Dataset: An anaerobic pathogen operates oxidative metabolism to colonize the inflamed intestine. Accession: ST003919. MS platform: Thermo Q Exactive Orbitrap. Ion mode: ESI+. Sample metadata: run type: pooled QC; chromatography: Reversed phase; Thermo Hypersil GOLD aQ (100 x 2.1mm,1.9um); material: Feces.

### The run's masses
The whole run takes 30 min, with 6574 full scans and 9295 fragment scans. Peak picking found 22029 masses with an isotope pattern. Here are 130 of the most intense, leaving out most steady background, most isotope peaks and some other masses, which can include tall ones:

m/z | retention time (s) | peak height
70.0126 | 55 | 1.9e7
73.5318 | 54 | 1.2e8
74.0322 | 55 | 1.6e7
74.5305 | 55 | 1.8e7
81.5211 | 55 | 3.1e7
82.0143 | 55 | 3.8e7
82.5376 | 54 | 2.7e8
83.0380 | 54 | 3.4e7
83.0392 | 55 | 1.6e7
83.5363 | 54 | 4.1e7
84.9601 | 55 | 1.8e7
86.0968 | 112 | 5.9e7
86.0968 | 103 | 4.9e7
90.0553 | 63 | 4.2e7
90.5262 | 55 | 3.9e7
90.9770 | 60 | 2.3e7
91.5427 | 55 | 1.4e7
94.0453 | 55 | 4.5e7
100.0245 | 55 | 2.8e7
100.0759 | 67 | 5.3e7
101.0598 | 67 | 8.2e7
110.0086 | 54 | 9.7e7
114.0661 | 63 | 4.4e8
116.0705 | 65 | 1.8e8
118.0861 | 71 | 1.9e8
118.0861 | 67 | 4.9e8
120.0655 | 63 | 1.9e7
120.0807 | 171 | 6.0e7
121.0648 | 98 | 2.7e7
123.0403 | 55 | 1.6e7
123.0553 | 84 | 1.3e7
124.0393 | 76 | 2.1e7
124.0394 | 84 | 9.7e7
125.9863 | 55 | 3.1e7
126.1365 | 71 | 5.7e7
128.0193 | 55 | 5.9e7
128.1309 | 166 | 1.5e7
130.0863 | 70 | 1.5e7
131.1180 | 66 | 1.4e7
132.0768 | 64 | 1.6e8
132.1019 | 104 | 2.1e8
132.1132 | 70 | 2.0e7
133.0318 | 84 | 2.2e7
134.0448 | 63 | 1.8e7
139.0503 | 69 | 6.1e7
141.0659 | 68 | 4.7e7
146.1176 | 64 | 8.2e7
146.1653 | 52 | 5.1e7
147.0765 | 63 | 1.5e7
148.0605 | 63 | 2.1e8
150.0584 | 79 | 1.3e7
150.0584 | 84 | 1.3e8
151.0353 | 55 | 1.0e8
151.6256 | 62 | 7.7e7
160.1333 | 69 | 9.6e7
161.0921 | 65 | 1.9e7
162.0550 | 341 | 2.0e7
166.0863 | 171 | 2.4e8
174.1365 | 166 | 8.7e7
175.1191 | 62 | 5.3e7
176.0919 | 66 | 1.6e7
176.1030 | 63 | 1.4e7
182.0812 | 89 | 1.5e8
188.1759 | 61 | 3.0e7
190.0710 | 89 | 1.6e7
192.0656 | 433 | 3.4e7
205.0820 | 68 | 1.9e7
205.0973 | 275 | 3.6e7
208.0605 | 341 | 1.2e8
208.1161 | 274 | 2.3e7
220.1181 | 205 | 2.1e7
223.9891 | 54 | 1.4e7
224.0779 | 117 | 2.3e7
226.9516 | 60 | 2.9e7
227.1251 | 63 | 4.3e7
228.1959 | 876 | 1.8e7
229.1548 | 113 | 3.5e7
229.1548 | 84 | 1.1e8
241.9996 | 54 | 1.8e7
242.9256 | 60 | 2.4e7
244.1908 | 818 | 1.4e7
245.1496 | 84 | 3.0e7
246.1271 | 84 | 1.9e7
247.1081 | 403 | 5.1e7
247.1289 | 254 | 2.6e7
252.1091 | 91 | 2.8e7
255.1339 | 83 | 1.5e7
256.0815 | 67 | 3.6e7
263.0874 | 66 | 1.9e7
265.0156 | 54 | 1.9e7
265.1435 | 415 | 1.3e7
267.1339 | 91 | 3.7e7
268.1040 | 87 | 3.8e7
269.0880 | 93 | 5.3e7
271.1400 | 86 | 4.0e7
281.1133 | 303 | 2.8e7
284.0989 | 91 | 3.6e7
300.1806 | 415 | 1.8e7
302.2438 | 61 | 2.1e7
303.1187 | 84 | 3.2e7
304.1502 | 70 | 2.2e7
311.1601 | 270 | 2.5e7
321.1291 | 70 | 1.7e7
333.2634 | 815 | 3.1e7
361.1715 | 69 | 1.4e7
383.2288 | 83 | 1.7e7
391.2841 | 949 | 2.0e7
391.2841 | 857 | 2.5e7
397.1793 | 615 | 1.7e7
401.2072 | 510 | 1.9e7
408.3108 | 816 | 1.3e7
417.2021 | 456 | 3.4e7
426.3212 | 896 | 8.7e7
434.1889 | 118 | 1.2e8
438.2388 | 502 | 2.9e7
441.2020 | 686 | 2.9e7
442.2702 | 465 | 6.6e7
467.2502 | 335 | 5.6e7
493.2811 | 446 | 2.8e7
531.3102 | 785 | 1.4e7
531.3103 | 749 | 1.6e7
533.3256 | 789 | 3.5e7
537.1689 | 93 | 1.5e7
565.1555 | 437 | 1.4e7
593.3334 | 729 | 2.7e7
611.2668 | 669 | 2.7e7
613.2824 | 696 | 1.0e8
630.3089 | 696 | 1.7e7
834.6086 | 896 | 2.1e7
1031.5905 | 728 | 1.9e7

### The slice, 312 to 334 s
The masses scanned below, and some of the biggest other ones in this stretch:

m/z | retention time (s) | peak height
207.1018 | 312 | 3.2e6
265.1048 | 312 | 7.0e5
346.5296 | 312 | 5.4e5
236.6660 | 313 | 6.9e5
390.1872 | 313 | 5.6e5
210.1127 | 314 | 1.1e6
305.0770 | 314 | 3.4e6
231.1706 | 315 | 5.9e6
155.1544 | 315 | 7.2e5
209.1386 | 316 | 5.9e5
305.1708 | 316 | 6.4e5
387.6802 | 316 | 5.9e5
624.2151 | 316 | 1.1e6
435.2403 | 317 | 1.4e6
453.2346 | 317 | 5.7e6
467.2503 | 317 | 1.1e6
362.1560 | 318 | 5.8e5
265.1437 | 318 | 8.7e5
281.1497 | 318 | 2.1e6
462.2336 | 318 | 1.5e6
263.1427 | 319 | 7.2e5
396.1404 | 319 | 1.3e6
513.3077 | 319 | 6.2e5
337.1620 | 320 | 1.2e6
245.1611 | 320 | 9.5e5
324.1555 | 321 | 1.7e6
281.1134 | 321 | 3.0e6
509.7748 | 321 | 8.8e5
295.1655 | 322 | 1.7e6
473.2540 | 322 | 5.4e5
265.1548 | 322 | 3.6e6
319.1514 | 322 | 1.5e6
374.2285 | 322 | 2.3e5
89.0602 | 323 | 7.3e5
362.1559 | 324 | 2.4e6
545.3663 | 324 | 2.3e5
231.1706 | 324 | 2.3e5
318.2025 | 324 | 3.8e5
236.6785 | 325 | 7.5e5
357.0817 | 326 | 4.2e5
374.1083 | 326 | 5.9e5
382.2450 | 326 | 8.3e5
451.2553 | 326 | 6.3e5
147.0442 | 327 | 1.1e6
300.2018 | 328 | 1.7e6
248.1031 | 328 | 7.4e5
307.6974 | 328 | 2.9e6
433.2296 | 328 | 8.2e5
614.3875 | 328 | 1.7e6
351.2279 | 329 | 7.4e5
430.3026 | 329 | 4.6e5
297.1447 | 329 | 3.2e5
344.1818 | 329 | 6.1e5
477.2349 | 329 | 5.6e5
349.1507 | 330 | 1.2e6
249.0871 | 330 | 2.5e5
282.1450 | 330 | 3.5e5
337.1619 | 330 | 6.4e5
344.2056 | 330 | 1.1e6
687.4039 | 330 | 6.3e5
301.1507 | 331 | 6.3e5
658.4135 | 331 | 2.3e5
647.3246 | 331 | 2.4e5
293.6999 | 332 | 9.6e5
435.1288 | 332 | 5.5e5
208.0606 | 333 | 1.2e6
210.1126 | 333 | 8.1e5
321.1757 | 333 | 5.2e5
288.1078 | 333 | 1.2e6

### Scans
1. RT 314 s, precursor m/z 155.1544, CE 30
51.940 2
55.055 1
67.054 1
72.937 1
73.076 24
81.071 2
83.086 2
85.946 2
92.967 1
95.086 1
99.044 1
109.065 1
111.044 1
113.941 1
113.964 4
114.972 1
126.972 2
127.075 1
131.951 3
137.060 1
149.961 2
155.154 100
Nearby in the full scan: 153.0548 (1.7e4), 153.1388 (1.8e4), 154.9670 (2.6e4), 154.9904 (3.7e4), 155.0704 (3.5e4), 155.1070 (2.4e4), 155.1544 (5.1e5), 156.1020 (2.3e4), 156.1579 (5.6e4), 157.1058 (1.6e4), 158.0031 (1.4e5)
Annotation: Tentative composition C9H19N2+. Estimated probability 0.63.
Peak assignments:
- 55.055 C4H7+
- 73.076 C3H9N2+ loss of C6H10
- 81.071 C6H9+ loss of C3H10N2
- 83.086 C6H11+ loss of C3H8N2
- 155.154 precursor

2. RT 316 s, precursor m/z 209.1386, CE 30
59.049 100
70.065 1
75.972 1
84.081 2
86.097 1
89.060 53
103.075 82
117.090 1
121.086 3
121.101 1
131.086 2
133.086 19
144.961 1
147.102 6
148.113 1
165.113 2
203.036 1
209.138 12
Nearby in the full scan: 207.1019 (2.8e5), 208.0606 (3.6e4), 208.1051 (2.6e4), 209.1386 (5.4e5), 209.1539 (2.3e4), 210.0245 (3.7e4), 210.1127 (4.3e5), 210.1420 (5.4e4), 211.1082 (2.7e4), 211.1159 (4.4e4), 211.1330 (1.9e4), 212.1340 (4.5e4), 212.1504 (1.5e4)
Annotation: [M+H]+ of C9H20O5, probably COCCOCCOCCOCCO. Estimated probability 0.82.
Candidates for C9H20O5 [M+H]+, with the chance of each:
- COCCOCCOCCOCCO (0.82)
- none of these (0.18)
Peak assignments:
- 59.049 C3H7O+
- 89.060 C4H9O2+
- 103.075 C5H11O2+ (piece *CCOCCOC)
- 133.086 C6H13O3+ loss of C3H8O2
- 147.102 C7H15O3+ (piece *CCOCCOCCOC)
- 209.138 precursor

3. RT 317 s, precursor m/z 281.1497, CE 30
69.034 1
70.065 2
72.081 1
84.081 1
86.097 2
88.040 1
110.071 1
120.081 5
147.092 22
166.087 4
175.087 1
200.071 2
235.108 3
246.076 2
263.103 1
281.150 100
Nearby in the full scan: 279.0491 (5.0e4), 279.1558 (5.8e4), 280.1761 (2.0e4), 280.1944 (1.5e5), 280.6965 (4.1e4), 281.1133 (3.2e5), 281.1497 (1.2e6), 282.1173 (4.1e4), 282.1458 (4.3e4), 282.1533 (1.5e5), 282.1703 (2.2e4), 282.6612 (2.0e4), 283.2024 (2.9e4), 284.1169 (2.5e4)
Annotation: Tentative composition C14H21N2O4+. Estimated probability 0.66.
Peak assignments:
- 70.065 C4H8N+
- 86.097 C5H12N+
- 88.040 C3H6NO2+
- 120.081 C8H10N+
- 147.092 C9H11N2+
- 166.087 C9H12NO2+
- 175.087 C10H11N2O+
- 200.071 C12H10NO2+
- 235.108 C12H15N2O3+ loss of C2H6O
- 281.150 precursor

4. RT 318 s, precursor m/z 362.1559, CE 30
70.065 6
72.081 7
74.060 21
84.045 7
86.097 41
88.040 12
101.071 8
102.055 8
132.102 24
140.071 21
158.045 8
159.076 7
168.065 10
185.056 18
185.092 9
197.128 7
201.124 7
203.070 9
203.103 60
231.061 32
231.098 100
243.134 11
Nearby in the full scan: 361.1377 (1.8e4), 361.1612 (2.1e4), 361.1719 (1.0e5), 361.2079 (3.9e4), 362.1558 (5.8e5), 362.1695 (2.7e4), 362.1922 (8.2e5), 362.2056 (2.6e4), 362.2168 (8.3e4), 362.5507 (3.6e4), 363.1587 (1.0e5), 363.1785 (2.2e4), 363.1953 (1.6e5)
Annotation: Ion C14H24N3O8+, likely [M+H]+ of C14H23N3O8; structure open. Estimated probability 1.00.
Candidates for C14H23N3O8 [M+H]+, with the chance of each:
- Asp-Asp-Ile, CCC(C)C(NC(=O)C(CC(=O)O)NC(=O)C(N)CC(=O)O)C(=O)O (0.05)
- Asp-Asp-Leu, CC(C)CC(NC(=O)C(CC(=O)O)NC(=O)C(N)CC(=O)O)C(=O)O (0.05)
- none of these (0.90)
Peak assignments:
- 70.065 C4H8N+
- 72.081 C4H10N+
- 74.060 C3H8NO+
- 84.045 C4H6NO+
- 86.097 C5H12N+
- 88.040 C3H6NO2+
- 101.071 C4H9N2O+
- 102.055 C4H8NO2+
- 132.102 C6H14NO2+
- 140.071 C7H10NO2+
- 158.045 C6H8NO4+
- 159.076 C6H11N2O3+
- 168.065 C8H10NO3+
- 185.056 C7H9N2O4+
- 185.092 C8H13N2O3+
- 197.128 C10H17N2O2+
- 201.124 C9H17N2O3+
- 203.070 C12H11O3+
- 203.103 C8H15N2O4+
- 231.061 C8H11N2O6+
- 231.098 C9H15N2O5+
- 243.134 C11H19N2O4+

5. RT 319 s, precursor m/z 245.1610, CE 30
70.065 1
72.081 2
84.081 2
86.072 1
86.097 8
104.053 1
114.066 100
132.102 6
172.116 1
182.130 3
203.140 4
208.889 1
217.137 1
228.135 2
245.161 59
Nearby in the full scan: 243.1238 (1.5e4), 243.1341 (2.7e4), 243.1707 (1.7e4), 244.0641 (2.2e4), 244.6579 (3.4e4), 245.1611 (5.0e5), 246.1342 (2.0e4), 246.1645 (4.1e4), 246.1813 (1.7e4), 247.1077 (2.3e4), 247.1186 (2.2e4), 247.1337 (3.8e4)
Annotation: Ion C10H21N4O3+, likely [M+H]+ of C10H20N4O3; structure open. Estimated probability 0.98.
Candidates for C10H20N4O3 [M+H]+, with the chance of each:
- CCC(C)C(NC(=O)CN(C)C(=N)N)C(=O)O (0.11)
- CC(C)CC(NC(=O)CN(C)C(=N)N)C(=O)O (0.10)
- none of these (0.79)
Peak assignments:
- 86.097 C5H12N+
- 114.066 C4H8N3O+
- 132.102 C6H14NO2+
- 245.161 precursor

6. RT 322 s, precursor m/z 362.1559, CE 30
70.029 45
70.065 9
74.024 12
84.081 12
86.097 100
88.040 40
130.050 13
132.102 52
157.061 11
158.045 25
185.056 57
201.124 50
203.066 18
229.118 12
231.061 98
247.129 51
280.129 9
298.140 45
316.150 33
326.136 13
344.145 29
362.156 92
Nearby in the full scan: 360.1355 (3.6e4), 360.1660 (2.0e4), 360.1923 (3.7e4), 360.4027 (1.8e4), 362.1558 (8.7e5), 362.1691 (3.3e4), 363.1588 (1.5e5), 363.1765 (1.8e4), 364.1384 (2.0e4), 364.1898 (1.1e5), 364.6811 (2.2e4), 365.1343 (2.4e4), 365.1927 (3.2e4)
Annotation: Ion C14H24N3O8+, likely [M+H]+ of C14H23N3O8; structure open. Estimated probability 0.96.
Candidates for C14H23N3O8 [M+H]+, with the chance of each:
- Asp-Asp-Leu, CC(C)CC(NC(=O)C(CC(=O)O)NC(=O)C(N)CC(=O)O)C(=O)O (0.08)
- Asp-Asp-Ile, CCC(C)C(NC(=O)C(CC(=O)O)NC(=O)C(N)CC(=O)O)C(=O)O (0.08)
- none of these (0.84)
Peak assignments:
- 70.029 C3H4NO+
- 70.065 C4H8N+
- 74.024 C2H4NO2+
- 84.081 C5H10N+
- 86.097 C5H12N+
- 88.040 C3H6NO2+
- 130.050 C5H8NO3+
- 132.102 C6H14NO2+
- 157.061 C6H9N2O3+
- 158.045 C6H8NO4+
- 185.056 C7H9N2O4+
- 201.124 C9H17N2O3+
- 203.066 C7H11N2O5+
- 229.118 C10H17N2O4+
- 231.061 C8H11N2O6+
- 247.129 C10H19N2O5+
- 280.129 C13H18N3O4+
- 298.140 C13H20N3O5+ loss of CH2O2 + H2O
- 316.150 C13H22N3O6+ loss of CH2O2
- 326.136 C14H20N3O6+ loss of 2 H2O
- 344.145 C14H22N3O7+ loss of H2O
- 362.156 precursor

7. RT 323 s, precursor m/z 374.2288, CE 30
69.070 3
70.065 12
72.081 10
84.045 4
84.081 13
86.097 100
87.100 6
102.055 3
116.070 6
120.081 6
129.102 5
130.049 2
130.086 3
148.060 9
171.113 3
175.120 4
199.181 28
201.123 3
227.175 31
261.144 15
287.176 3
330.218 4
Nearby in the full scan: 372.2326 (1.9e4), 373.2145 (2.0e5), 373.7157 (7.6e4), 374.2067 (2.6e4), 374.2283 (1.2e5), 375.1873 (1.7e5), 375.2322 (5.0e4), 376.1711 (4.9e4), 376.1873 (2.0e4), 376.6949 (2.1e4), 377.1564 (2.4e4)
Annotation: Tentatively Ile-Ile-Glu, CCC(C)C(N)C(=O)NC(C(=O)NC(CCC(=O)O)C(=O)O)C(C)CC or a related isomer (C17H31N3O6, [M+H]+). Estimated probability 0.51.
Candidates for C17H31N3O6 [M+H]+, with the chance of each:
- Ile-Ile-Glu, CCC(C)C(N)C(=O)NC(C(=O)NC(CCC(=O)O)C(=O)O)C(C)CC (0.16)
- Leu-Leu-Glu, CC(C)CC(N)C(=O)NC(CC(C)C)C(=O)NC(CCC(=O)O)C(=O)O (0.10)
- Ile-Leu-Glu, CCC(C)C(N)C(=O)NC(CC(C)C)C(=O)NC(CCC(=O)O)C(=O)O (0.07)
- Leu-Ile-Glu, CCC(C)C(NC(=O)C(N)CC(C)C)C(=O)NC(CCC(=O)O)C(=O)O (0.05)
- none of these (0.62)
Peak assignments:
- 70.065 C4H8N+
- 72.081 C4H10N+
- 84.081 C5H10N+
- 86.097 C5H12N+
- 116.070 C5H10NO2+
- 120.081 C8H10N+
- 129.102 C6H13N2O+
- 148.060 C5H10NO4+
- 199.181 C11H23N2O+
- 227.175 C12H23N2O2+
- 261.144 C11H21N2O5+

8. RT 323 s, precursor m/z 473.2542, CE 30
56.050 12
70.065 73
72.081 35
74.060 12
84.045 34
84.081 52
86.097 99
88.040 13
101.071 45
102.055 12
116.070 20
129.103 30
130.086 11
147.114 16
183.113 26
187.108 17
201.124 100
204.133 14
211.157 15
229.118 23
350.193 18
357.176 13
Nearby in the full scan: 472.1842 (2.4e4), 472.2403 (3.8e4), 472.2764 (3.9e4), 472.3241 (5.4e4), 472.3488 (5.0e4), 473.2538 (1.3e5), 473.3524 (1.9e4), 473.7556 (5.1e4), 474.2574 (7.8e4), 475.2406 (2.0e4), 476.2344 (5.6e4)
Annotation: Small ions: 130.086 C6H12NO2+, 129.103 C6H13N2O+, 116.070 C5H10NO2+, 102.055 C4H8NO2+, 101.071 C4H9N2O+, 88.040 C3H6NO2+, 86.097 C5H12N+, 84.081 C5H10N+, 84.045 C4H6NO+, 74.060 C3H8NO+, 72.081 C4H10N+, 70.065 C4H8N+, 56.050 C3H6N+.

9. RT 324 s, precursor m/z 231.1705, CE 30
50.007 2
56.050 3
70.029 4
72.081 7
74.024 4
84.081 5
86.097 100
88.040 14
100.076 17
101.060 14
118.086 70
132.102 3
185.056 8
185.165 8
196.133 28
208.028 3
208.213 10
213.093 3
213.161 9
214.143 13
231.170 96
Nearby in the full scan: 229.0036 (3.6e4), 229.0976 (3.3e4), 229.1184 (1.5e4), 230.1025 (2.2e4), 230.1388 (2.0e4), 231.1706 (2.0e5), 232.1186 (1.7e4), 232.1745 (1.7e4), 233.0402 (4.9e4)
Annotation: Ion C11H23N2O3+, likely [M+H]+ of C11H22N2O3; structure open. Estimated probability 0.97.
Peak assignments:
- 72.081 C4H10N+
- 74.024 C2H4NO2+
- 84.081 C5H10N+
- 86.097 C5H12N+
- 88.040 C3H6NO2+
- 100.076 C5H10NO+
- 101.060 C5H9O2+
- 118.086 C5H12NO2+
- 185.165 C10H21N2O+ loss of CH2O2
- 196.133 C11H18NO2+ loss of H2O + NH3
- 213.161 C11H21N2O2+ loss of H2O
- 214.143 C11H20NO3+ loss of NH3
- 231.170 precursor

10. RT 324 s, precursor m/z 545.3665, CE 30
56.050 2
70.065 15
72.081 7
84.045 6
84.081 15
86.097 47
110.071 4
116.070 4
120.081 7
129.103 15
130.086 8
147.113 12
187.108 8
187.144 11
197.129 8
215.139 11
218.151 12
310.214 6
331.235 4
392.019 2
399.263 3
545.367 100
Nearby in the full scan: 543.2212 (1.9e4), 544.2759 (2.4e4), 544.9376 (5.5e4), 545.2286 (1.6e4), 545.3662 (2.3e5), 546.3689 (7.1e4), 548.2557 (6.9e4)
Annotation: Small ions: 147.113 C6H15N2O2+, 130.086 C6H12NO2+, 129.103 C6H13N2O+, 120.081 C8H10N+, 116.070 C5H10NO2+, 110.071 C5H8N3+, 86.097 C5H12N+, 84.081 C5H10N+, 84.045 C4H6NO+, 72.081 C4H10N+, 70.065 C4H8N+.

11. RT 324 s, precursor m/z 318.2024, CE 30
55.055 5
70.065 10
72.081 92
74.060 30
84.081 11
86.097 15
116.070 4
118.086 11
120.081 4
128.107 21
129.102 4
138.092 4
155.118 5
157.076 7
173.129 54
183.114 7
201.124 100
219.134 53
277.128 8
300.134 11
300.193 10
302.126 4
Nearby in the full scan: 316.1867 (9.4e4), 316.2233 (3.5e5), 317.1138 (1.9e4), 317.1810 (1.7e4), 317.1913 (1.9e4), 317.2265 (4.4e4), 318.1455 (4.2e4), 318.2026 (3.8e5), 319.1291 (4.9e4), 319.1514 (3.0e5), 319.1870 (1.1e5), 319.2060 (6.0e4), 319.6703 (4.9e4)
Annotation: Ion C14H28N3O5+, likely [M+H]+ of C14H27N3O5; structure open. Estimated probability 0.99.
Candidates for C14H27N3O5 [M+H]+, with the chance of each:
- Val-Thr-Val, CC(C)C(N)C(=O)NC(C(=O)NC(C(=O)O)C(C)C)C(C)O (0.49)
- none of these (0.51)
Peak assignments:
- 55.055 C4H7+
- 70.065 C4H8N+
- 72.081 C4H10N+
- 74.060 C3H8NO+
- 84.081 C5H10N+
- 86.097 C5H12N+
- 118.086 C5H12NO2+
- 128.107 C7H14NO+
- 138.092 C8H12NO+
- 155.118 C8H15N2O+
- 157.076 C10H9N2+
- 173.129 C8H17N2O2+
- 183.114 C9H15N2O2+
- 201.124 C9H17N2O3+
- 219.134 C9H19N2O4+ loss of C5H9NO
- 300.193 C14H26N3O4+ loss of H2O

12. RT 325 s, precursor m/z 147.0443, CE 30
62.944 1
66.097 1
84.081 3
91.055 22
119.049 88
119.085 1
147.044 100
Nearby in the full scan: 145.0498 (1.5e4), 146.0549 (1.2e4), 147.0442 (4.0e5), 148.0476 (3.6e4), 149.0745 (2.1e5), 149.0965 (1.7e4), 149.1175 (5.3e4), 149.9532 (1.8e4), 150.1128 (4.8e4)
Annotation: Ion formula C9H7O2+; adduct and structure open. Estimated probability 1.00.
Peak assignments:
- 91.055 C7H7+ loss of C2O2
- 119.049 C8H7O+ loss of CO
- 147.044 precursor

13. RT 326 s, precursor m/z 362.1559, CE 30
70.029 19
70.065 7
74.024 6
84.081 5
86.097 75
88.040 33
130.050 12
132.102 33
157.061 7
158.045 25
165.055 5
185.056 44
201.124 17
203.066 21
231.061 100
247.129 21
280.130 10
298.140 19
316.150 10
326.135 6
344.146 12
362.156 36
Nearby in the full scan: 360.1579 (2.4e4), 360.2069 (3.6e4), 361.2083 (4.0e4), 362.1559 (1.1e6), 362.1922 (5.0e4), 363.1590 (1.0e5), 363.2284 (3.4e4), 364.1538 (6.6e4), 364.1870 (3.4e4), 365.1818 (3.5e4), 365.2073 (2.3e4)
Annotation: Ion C14H24N3O8+, likely [M+H]+ of C14H23N3O8; structure open. Estimated probability 0.98.
Candidates for C14H23N3O8 [M+H]+, with the chance of each:
- Asp-Asp-Ile, CCC(C)C(NC(=O)C(CC(=O)O)NC(=O)C(N)CC(=O)O)C(=O)O (0.12)
- Asp-Asp-Leu, CC(C)CC(NC(=O)C(CC(=O)O)NC(=O)C(N)CC(=O)O)C(=O)O (0.11)
- none of these (0.77)
Peak assignments:
- 70.029 C3H4NO+
- 70.065 C4H8N+
- 74.024 C2H4NO2+
- 84.081 C5H10N+
- 86.097 C5H12N+
- 88.040 C3H6NO2+
- 130.050 C5H8NO3+
- 132.102 C6H14NO2+
- 157.061 C6H9N2O3+
- 158.045 C6H8NO4+
- 165.055 C9H9O3+
- 185.056 C7H9N2O4+
- 201.124 C9H17N2O3+
- 203.066 C7H11N2O5+
- 231.061 C8H11N2O6+
- 247.129 C10H19N2O5+
- 280.130 C13H18N3O4+
- 298.140 C13H20N3O5+ loss of CH2O2 + H2O
- 316.150 C13H22N3O6+ loss of CH2O2
- 326.135 C14H20N3O6+ loss of 2 H2O
- 344.146 C14H22N3O7+ loss of H2O
- 362.156 precursor

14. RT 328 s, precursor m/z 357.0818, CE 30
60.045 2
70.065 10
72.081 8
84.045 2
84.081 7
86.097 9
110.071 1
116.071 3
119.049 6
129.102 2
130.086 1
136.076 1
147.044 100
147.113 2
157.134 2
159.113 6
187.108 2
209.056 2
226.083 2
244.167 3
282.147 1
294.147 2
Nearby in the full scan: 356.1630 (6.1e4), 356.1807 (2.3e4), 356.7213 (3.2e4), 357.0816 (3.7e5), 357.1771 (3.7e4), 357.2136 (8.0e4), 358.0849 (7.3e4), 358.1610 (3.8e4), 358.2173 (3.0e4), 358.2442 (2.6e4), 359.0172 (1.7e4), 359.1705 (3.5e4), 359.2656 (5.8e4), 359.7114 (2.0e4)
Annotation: Tentative composition C15H17O10+. This ion alone may not settle the call. Estimated probability 0.90.
Peak assignments:
- 119.049 C8H7O+
- 147.044 C9H7O2+

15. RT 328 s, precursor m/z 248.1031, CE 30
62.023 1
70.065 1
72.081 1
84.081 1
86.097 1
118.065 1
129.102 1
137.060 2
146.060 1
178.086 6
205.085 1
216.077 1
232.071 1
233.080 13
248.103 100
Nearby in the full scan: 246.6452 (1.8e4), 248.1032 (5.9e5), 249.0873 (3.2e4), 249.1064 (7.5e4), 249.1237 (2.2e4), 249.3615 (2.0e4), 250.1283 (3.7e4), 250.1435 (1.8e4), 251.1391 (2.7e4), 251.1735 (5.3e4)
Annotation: Ion C12H14N3O3+, likely [M+H]+ of C12H13N3O3; structure open. Estimated probability 1.00.
Candidates for C12H13N3O3 [M+H]+, with the chance of each:
- COc1cc(C=C2C(=O)N=C(N)N2C)ccc1O (0.10)
- none of these (0.90)
Peak assignments:
- 62.023 CH4NO2+
- 70.065 C4H8N+
- 72.081 C4H10N+
- 84.081 C5H10N+
- 118.065 C8H8N+
- 137.060 C8H9O2+
- 146.060 C9H8NO+
- 178.086 C10H12NO2+ loss of C2H2N2O
- 216.077 C11H10N3O2+ loss of CH4O
- 232.071 C11H10N3O3+ loss of CH4
- 233.080 C11H11N3O3+•
- 248.103 precursor

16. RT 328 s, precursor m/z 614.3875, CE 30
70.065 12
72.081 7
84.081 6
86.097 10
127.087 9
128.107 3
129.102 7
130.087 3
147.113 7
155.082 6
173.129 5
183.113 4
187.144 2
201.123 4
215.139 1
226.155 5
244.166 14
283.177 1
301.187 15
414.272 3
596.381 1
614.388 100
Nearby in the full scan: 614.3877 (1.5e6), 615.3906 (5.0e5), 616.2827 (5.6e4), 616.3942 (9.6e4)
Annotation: Ion C28H52N7O8+, likely [M+H]+ of C28H51N7O8; structure open. Estimated probability 0.96. Class: Polypeptides.
Candidates for C28H51N7O8 [M+H]+, with the chance of each:
- CC(C)CC(NC(=O)C(NC(=O)C(N)C(C)C)C(C)O)C(=O)NCC(=O)N1CCCC1C(=O)NC(CCCCN)C(=O)O (in silico) (0.14)
- none of these (0.86)
Peak assignments:
- 70.065 C4H8N+
- 72.081 C4H10N+
- 84.081 C5H10N+
- 86.097 C5H12N+
- 127.087 C6H11N2O+
- 128.107 C7H14NO+
- 129.102 C6H13N2O+
- 130.087 C6H12NO2+
- 147.113 C6H15N2O2+
- 155.082 C7H11N2O2+
- 173.129 C8H17N2O2+
- 183.113 C9H15N2O2+
- 187.144 C9H19N2O2+
- 201.123 C9H17N2O3+
- 215.139 C10H19N2O3+
- 226.155 C11H20N3O2+
- 244.166 C11H22N3O3+
- 283.177 C13H23N4O3+
- 301.187 C13H25N4O4+
- 414.272 C19H36N5O5+
- 614.388 precursor

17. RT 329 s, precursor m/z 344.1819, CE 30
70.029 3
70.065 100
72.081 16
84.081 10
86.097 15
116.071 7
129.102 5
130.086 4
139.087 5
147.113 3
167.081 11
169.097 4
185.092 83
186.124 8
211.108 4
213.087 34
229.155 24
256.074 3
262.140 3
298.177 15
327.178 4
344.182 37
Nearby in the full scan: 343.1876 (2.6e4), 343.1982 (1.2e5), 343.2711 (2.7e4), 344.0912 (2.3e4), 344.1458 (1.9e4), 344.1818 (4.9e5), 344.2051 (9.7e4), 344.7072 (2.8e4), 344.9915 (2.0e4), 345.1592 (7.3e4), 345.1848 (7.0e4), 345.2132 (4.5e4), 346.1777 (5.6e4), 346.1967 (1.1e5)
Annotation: Tentatively Asp-Pro-Ile, CCC(C)C(NC(=O)C1CCCN1C(=O)C(N)CC(=O)O)C(=O)O or a related isomer (C15H25N3O6, [M+H]+). Estimated probability 0.51.
Candidates for C15H25N3O6 [M+H]+, with the chance of each:
- Asp-Pro-Ile, CCC(C)C(NC(=O)C1CCCN1C(=O)C(N)CC(=O)O)C(=O)O (0.25)
- Asp-Pro-Leu, CC(C)CC(NC(=O)C1CCCN1C(=O)C(N)CC(=O)O)C(=O)O (0.05)
- Asp-Ile-Pro, CCC(C)C(NC(=O)C(N)CC(=O)O)C(=O)N1CCCC1C(=O)O (0.04)
- Pro-Asp-Ile, CCC(C)C(NC(=O)C(CC(=O)O)NC(=O)C1CCCN1)C(=O)O (0.03)
- none of these (0.63)
Peak assignments:
- 70.065 C4H8N+
- 72.081 C4H10N+
- 84.081 C5H10N+
- 86.097 C5H12N+
- 116.071 C5H10NO2+
- 129.102 C6H13N2O+
- 139.087 C7H11N2O+
- 167.081 C8H11N2O2+
- 169.097 C8H13N2O2+
- 185.092 C8H13N2O3+
- 186.124 C8H16N3O2+
- 211.108 C10H15N2O3+
- 213.087 C9H13N2O4+
- 229.155 C11H21N2O3+
- 298.177 C14H24N3O4+ loss of CH2O2
- 344.182 precursor

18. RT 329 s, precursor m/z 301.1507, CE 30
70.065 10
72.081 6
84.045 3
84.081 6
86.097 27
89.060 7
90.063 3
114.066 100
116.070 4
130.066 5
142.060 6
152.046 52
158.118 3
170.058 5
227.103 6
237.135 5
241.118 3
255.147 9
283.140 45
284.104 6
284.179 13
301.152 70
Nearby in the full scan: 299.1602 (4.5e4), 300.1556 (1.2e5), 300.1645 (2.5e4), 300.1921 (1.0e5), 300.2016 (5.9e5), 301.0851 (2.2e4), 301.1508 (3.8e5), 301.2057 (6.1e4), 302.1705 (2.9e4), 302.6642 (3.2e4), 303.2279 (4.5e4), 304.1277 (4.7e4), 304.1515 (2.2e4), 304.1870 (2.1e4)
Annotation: Ion C12H21N4O5+, likely [M+H]+ of C12H20N4O5; structure open. Estimated probability 0.97.
Peak assignments:
- 70.065 C4H8N+
- 72.081 C4H10N+
- 84.081 C5H10N+
- 86.097 C5H12N+
- 89.060 C4H9O2+
- 114.066 C4H8N3O+
- 130.066 C9H8N+
- 152.046 C6H6N3O2+
- 227.103 C10H15N2O4+ loss of C2H6N2O
- 237.135 C11H17N4O2+ loss of CH2O2 + H2O
- 283.140 C12H19N4O4+ loss of H2O
- 301.152 precursor

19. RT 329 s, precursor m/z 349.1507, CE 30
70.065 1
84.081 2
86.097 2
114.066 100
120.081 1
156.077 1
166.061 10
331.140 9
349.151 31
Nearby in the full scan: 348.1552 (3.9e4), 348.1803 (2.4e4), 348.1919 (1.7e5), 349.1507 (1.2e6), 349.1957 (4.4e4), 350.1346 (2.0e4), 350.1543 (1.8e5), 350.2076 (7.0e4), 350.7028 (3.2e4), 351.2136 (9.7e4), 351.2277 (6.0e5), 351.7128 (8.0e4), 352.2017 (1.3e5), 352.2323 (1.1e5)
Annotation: Level 4: C16H20N4O5 | [M+H]+.
Peak assignments:
- 114.066 C4H8N3O+
- 166.061 C7H8N3O2+
- 331.140 C16H19N4O4+ loss of H2O
- 349.151 precursor

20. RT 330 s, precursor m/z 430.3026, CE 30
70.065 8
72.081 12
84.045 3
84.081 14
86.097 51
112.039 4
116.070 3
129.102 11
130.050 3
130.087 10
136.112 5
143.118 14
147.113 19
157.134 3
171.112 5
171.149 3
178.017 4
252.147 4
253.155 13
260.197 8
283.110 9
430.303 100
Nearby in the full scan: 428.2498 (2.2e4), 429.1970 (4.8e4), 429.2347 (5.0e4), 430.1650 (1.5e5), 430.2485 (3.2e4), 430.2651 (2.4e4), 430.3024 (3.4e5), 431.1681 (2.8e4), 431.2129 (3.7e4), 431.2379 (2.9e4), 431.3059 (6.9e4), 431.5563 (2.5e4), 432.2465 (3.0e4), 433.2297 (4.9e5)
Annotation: Ion C20H40N5O5+, likely [M+H]+ of C20H39N5O5; structure open. Estimated probability 0.95.
Peak assignments:
- 70.065 C4H8N+
- 72.081 C4H10N+
- 84.045 C4H6NO+
- 84.081 C5H10N+
- 86.097 C5H12N+
- 112.039 C5H6NO2+
- 116.070 C5H10NO2+
- 129.102 C6H13N2O+
- 130.050 C5H8NO3+
- 130.087 C6H12NO2+
- 136.112 C9H14N+
- 143.118 C7H15N2O+
- 147.113 C6H15N2O2+
- 157.134 C8H17N2O+
- 171.112 C8H15N2O2+
- 171.149 C9H19N2O+
- 253.155 C13H21N2O3+
- 260.197 C12H26N3O3+
- 430.303 precursor

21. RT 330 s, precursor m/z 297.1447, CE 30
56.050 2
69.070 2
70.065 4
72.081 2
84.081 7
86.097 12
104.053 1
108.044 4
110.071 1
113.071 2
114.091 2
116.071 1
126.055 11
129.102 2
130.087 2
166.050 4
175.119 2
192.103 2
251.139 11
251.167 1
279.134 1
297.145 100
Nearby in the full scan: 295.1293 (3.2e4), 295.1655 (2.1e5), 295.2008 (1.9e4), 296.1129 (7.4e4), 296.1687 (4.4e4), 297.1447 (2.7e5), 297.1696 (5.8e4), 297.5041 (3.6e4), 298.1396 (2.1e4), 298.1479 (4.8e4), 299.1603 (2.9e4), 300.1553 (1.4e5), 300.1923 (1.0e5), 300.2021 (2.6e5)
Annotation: Ion C14H21N2O5+, likely [M+H]+ of C14H20N2O5; structure open. Estimated probability 0.85.
Peak assignments:
- 56.050 C3H6N+
- 69.070 C5H9+
- 70.065 C4H8N+
- 72.081 C4H10N+
- 84.081 C5H10N+
- 86.097 C5H12N+
- 108.044 C6H6NO+
- 113.071 C5H9N2O+
- 114.091 C6H12NO+
- 116.071 C5H10NO2+
- 126.055 C6H8NO2+
- 129.102 C6H13N2O+
- 130.087 C6H12NO2+
- 166.050 C8H8NO3+
- 192.103 C11H14NO2+
- 251.139 C13H19N2O3+ loss of CH2O2
- 279.134 C14H19N2O4+ loss of H2O
- 297.145 precursor

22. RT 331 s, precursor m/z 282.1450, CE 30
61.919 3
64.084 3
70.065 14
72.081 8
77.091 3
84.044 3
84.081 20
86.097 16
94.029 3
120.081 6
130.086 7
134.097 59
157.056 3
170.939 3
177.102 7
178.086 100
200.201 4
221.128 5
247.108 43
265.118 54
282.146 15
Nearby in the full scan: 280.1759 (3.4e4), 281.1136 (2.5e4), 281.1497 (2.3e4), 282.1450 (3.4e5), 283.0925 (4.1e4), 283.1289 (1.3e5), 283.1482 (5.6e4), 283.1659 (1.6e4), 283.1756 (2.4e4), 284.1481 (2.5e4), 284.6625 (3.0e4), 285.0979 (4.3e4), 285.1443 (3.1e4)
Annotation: Ion formula C13H20N3O4+; adduct and structure open. Estimated probability 1.00.
Peak assignments:
- 70.065 C4H8N+
- 72.081 C4H10N+
- 84.081 C5H10N+
- 86.097 C5H12N+
- 120.081 C8H10N+
- 130.086 C6H12NO2+
- 134.097 C9H12N+
- 177.102 C10H13N2O+
- 178.086 C10H12NO2+
- 221.128 C12H17N2O2+ loss of CH3NO2
- 247.108 C13H15N2O3+ loss of H2O + NH3
- 265.118 C13H17N2O4+ loss of NH3
- 282.146 precursor

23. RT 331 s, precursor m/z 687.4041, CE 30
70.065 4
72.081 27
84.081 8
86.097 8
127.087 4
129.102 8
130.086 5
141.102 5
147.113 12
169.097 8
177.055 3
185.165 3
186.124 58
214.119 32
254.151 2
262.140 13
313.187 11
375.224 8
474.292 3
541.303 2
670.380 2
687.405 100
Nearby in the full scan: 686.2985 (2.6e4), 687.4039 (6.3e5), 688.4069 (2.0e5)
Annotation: Ion C30H55N8O10+, likely [M+H]+ of C30H54N8O10; structure open. Estimated probability 0.97. Class: Peptidomimetics.
Peak assignments:
- 70.065 C4H8N+
- 72.081 C4H10N+
- 84.081 C5H10N+
- 86.097 C5H12N+
- 127.087 C6H11N2O+
- 129.102 C6H13N2O+
- 130.086 C6H12NO2+
- 141.102 C7H13N2O+
- 147.113 C6H15N2O2+
- 169.097 C8H13N2O2+
- 177.055 C10H9O3+
- 185.165 C10H21N2O+
- 186.124 C8H16N3O2+
- 214.119 C9H16N3O3+
- 262.140 C10H20N3O5+
- 313.187 C14H25N4O4+
- 375.224 C16H31N4O6+
- 474.292 C21H40N5O7+
- 687.405 precursor

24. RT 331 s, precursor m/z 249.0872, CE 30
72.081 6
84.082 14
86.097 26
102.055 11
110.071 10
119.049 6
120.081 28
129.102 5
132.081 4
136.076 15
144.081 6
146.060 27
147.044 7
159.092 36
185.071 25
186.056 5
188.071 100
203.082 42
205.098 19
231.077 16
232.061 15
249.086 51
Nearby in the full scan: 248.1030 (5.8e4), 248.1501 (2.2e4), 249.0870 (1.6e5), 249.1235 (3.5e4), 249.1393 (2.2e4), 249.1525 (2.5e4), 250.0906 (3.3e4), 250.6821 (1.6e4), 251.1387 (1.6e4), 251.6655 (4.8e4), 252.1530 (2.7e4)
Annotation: [M+H]+ of C12H12N2O4; best candidate, uncertain: 2-(carboxyamino)-3-(1H-indol-3-yl)propanoic acid, O=C(O)NC(Cc1c[nH]c2ccccc12)C(=O)O. Estimated probability 0.61. Class: Carboxylic acids and derivatives.
Candidates for C12H12N2O4 [M+H]+, with the chance of each:
- 2-(carboxyamino)-3-(1H-indol-3-yl)propanoic acid, O=C(O)NC(Cc1c[nH]c2ccccc12)C(=O)O (0.61)
- none of these (0.39)
Peak assignments:
- 102.055 C4H8NO2+
- 119.049 C8H7O+
- 120.081 C8H10N+
- 132.081 C9H10N+
- 136.076 C8H10NO+
- 144.081 C10H10N+
- 146.060 C9H8NO+
- 147.044 C9H7O2+
- 159.092 C10H11N2+ loss of C2H2O4
- 185.071 C11H9N2O+ loss of CH2O2 + H2O
- 186.056 C11H8NO2+ loss of CH5NO2
- 188.071 C11H10NO2+ loss of CH3NO2
- 203.082 C11H11N2O2+ loss of CH2O2
- 205.098 C11H13N2O2+ loss of CO2
- 231.077 C12H11N2O3+ loss of H2O
- 232.061 C12H10NO4+ loss of NH3
- 249.086 precursor

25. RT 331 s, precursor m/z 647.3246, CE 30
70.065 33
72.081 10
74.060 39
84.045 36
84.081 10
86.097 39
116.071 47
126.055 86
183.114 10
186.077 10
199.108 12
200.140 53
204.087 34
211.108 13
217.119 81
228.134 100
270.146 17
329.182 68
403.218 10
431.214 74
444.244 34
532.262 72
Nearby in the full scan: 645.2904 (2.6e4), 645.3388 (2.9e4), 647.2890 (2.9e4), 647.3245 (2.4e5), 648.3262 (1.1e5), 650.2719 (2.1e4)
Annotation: Ion C27H47N6O12+, likely [M+H]+ of C27H46N6O12; structure open. Estimated probability 0.97. Class: Carboxylic acids and derivatives.
Candidates for C27H46N6O12 [M+H]+, with the chance of each:
- CC(=O)NC1C(NC(=O)CC(N)C(=O)NC(CC(C)C)C(=O)NC(C(=O)N2CCCC2C(=O)O)C(C)O)OC(CO)C(O)C1O (in silico) (0.09)
- CC(=O)NC1C(OC(C)C(NC(=O)C(CC(C)C)NC(=O)C(N)CC(N)=O)C(=O)N2CCCC2C(=O)O)OC(CO)C(O)C1O (in silico) (0.03)
- none of these (0.88)
Peak assignments:
- 70.065 C4H8N+
- 72.081 C4H10N+
- 74.060 C3H8NO+
- 84.045 C4H6NO+
- 84.081 C5H10N+
- 86.097 C5H12N+
- 116.071 C5H10NO2+
- 126.055 C6H8NO2+
- 199.108 C9H15N2O3+
- 200.140 C9H18N3O2+
- 204.087 C8H14NO5+
- 211.108 C10H15N2O3+
- 217.119 C9H17N2O4+
- 228.134 C10H18N3O3+
- 270.146 C12H20N3O4+
- 532.262 C22H38N5O10+

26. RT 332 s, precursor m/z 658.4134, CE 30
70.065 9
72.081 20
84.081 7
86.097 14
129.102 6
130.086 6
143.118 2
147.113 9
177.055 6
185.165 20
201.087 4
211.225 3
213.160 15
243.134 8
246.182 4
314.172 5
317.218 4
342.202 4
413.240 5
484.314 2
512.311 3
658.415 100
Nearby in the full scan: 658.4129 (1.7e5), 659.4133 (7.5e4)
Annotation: Ranked ion formulas (unconfirmed): C30H56N7O9+ 0.24. Small ions: 147.113 C6H15N2O2+, 143.118 C7H15N2O+, 130.086 C6H12NO2+, 129.102 C6H13N2O+, 86.097 C5H12N+, 84.081 C5H10N+, 72.081 C4H10N+, 70.065 C4H8N+.

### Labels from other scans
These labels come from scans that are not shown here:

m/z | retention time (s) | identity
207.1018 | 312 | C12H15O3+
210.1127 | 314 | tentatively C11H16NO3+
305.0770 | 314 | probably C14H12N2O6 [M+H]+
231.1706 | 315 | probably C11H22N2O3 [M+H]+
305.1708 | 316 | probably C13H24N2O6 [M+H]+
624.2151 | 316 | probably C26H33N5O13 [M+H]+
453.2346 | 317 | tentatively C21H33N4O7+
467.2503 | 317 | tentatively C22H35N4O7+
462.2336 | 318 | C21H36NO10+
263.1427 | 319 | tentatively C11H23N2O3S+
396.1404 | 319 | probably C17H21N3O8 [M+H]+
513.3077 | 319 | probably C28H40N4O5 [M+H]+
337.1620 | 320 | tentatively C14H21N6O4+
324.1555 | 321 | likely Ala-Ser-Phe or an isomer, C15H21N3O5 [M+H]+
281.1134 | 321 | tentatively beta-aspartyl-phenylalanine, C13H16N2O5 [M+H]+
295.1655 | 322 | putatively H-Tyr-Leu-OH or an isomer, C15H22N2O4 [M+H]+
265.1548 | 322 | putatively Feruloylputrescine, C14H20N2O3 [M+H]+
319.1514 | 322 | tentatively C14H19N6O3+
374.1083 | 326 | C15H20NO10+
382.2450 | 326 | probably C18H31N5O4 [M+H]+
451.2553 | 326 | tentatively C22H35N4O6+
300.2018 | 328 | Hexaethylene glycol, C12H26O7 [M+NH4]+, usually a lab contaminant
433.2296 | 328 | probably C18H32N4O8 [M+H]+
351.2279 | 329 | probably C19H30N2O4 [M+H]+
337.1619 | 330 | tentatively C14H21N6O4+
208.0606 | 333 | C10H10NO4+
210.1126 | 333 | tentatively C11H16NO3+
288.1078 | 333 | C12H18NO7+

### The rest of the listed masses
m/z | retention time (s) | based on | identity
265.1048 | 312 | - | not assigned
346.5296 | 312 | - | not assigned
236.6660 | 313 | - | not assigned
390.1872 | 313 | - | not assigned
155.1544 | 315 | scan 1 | tentatively C9H19N2+
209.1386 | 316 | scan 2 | likely COCCOCCOCCOCCO, C9H20O5 [M+H]+, usually a lab contaminant
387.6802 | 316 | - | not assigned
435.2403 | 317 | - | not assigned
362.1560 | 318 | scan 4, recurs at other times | probably C14H23N3O8 [M+H]+ (perhaps background, or a peak's tail)
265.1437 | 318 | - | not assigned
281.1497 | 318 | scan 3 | tentatively C14H21N2O4+
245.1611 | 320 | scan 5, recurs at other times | probably C10H20N4O3 [M+H]+ (perhaps background, or a peak's tail)
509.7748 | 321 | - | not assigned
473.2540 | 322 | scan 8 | not assigned
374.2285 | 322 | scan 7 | tentatively Ile-Ile-Glu or an isomer, C17H31N3O6 [M+H]+
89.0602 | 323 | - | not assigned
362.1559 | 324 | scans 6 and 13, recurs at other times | probably C14H23N3O8 [M+H]+ (perhaps background, or a peak's tail)
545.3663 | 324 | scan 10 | not assigned
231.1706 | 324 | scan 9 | probably C11H22N2O3 [M+H]+
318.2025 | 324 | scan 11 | probably C14H27N3O5 [M+H]+
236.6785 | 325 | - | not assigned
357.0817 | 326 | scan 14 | tentatively C15H17O10+
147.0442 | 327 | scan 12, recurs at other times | C9H7O2+ (perhaps background, or a peak's tail)
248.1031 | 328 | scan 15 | probably C12H13N3O3 [M+H]+
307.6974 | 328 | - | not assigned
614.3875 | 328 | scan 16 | probably C28H51N7O8 [M+H]+
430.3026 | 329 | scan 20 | probably C20H39N5O5 [M+H]+
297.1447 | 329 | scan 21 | probably C14H20N2O5 [M+H]+
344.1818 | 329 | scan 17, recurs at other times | tentatively Asp-Pro-Ile or an isomer, C15H25N3O6 [M+H]+ (perhaps background, or a peak's tail)
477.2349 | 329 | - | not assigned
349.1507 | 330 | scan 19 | probably C16H20N4O5 [M+H]+
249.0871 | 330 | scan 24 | tentatively 2-(carboxyamino)-3-(1H-indol-3-yl)propanoic acid, C12H12N2O4 [M+H]+
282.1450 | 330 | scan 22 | C13H20N3O4+
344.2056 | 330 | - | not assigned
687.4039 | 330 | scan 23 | probably C30H54N8O10 [M+H]+
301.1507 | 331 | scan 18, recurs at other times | probably C12H20N4O5 [M+H]+ (perhaps background, or a peak's tail)
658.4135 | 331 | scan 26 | not assigned
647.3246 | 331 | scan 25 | probably C27H46N6O12 [M+H]+
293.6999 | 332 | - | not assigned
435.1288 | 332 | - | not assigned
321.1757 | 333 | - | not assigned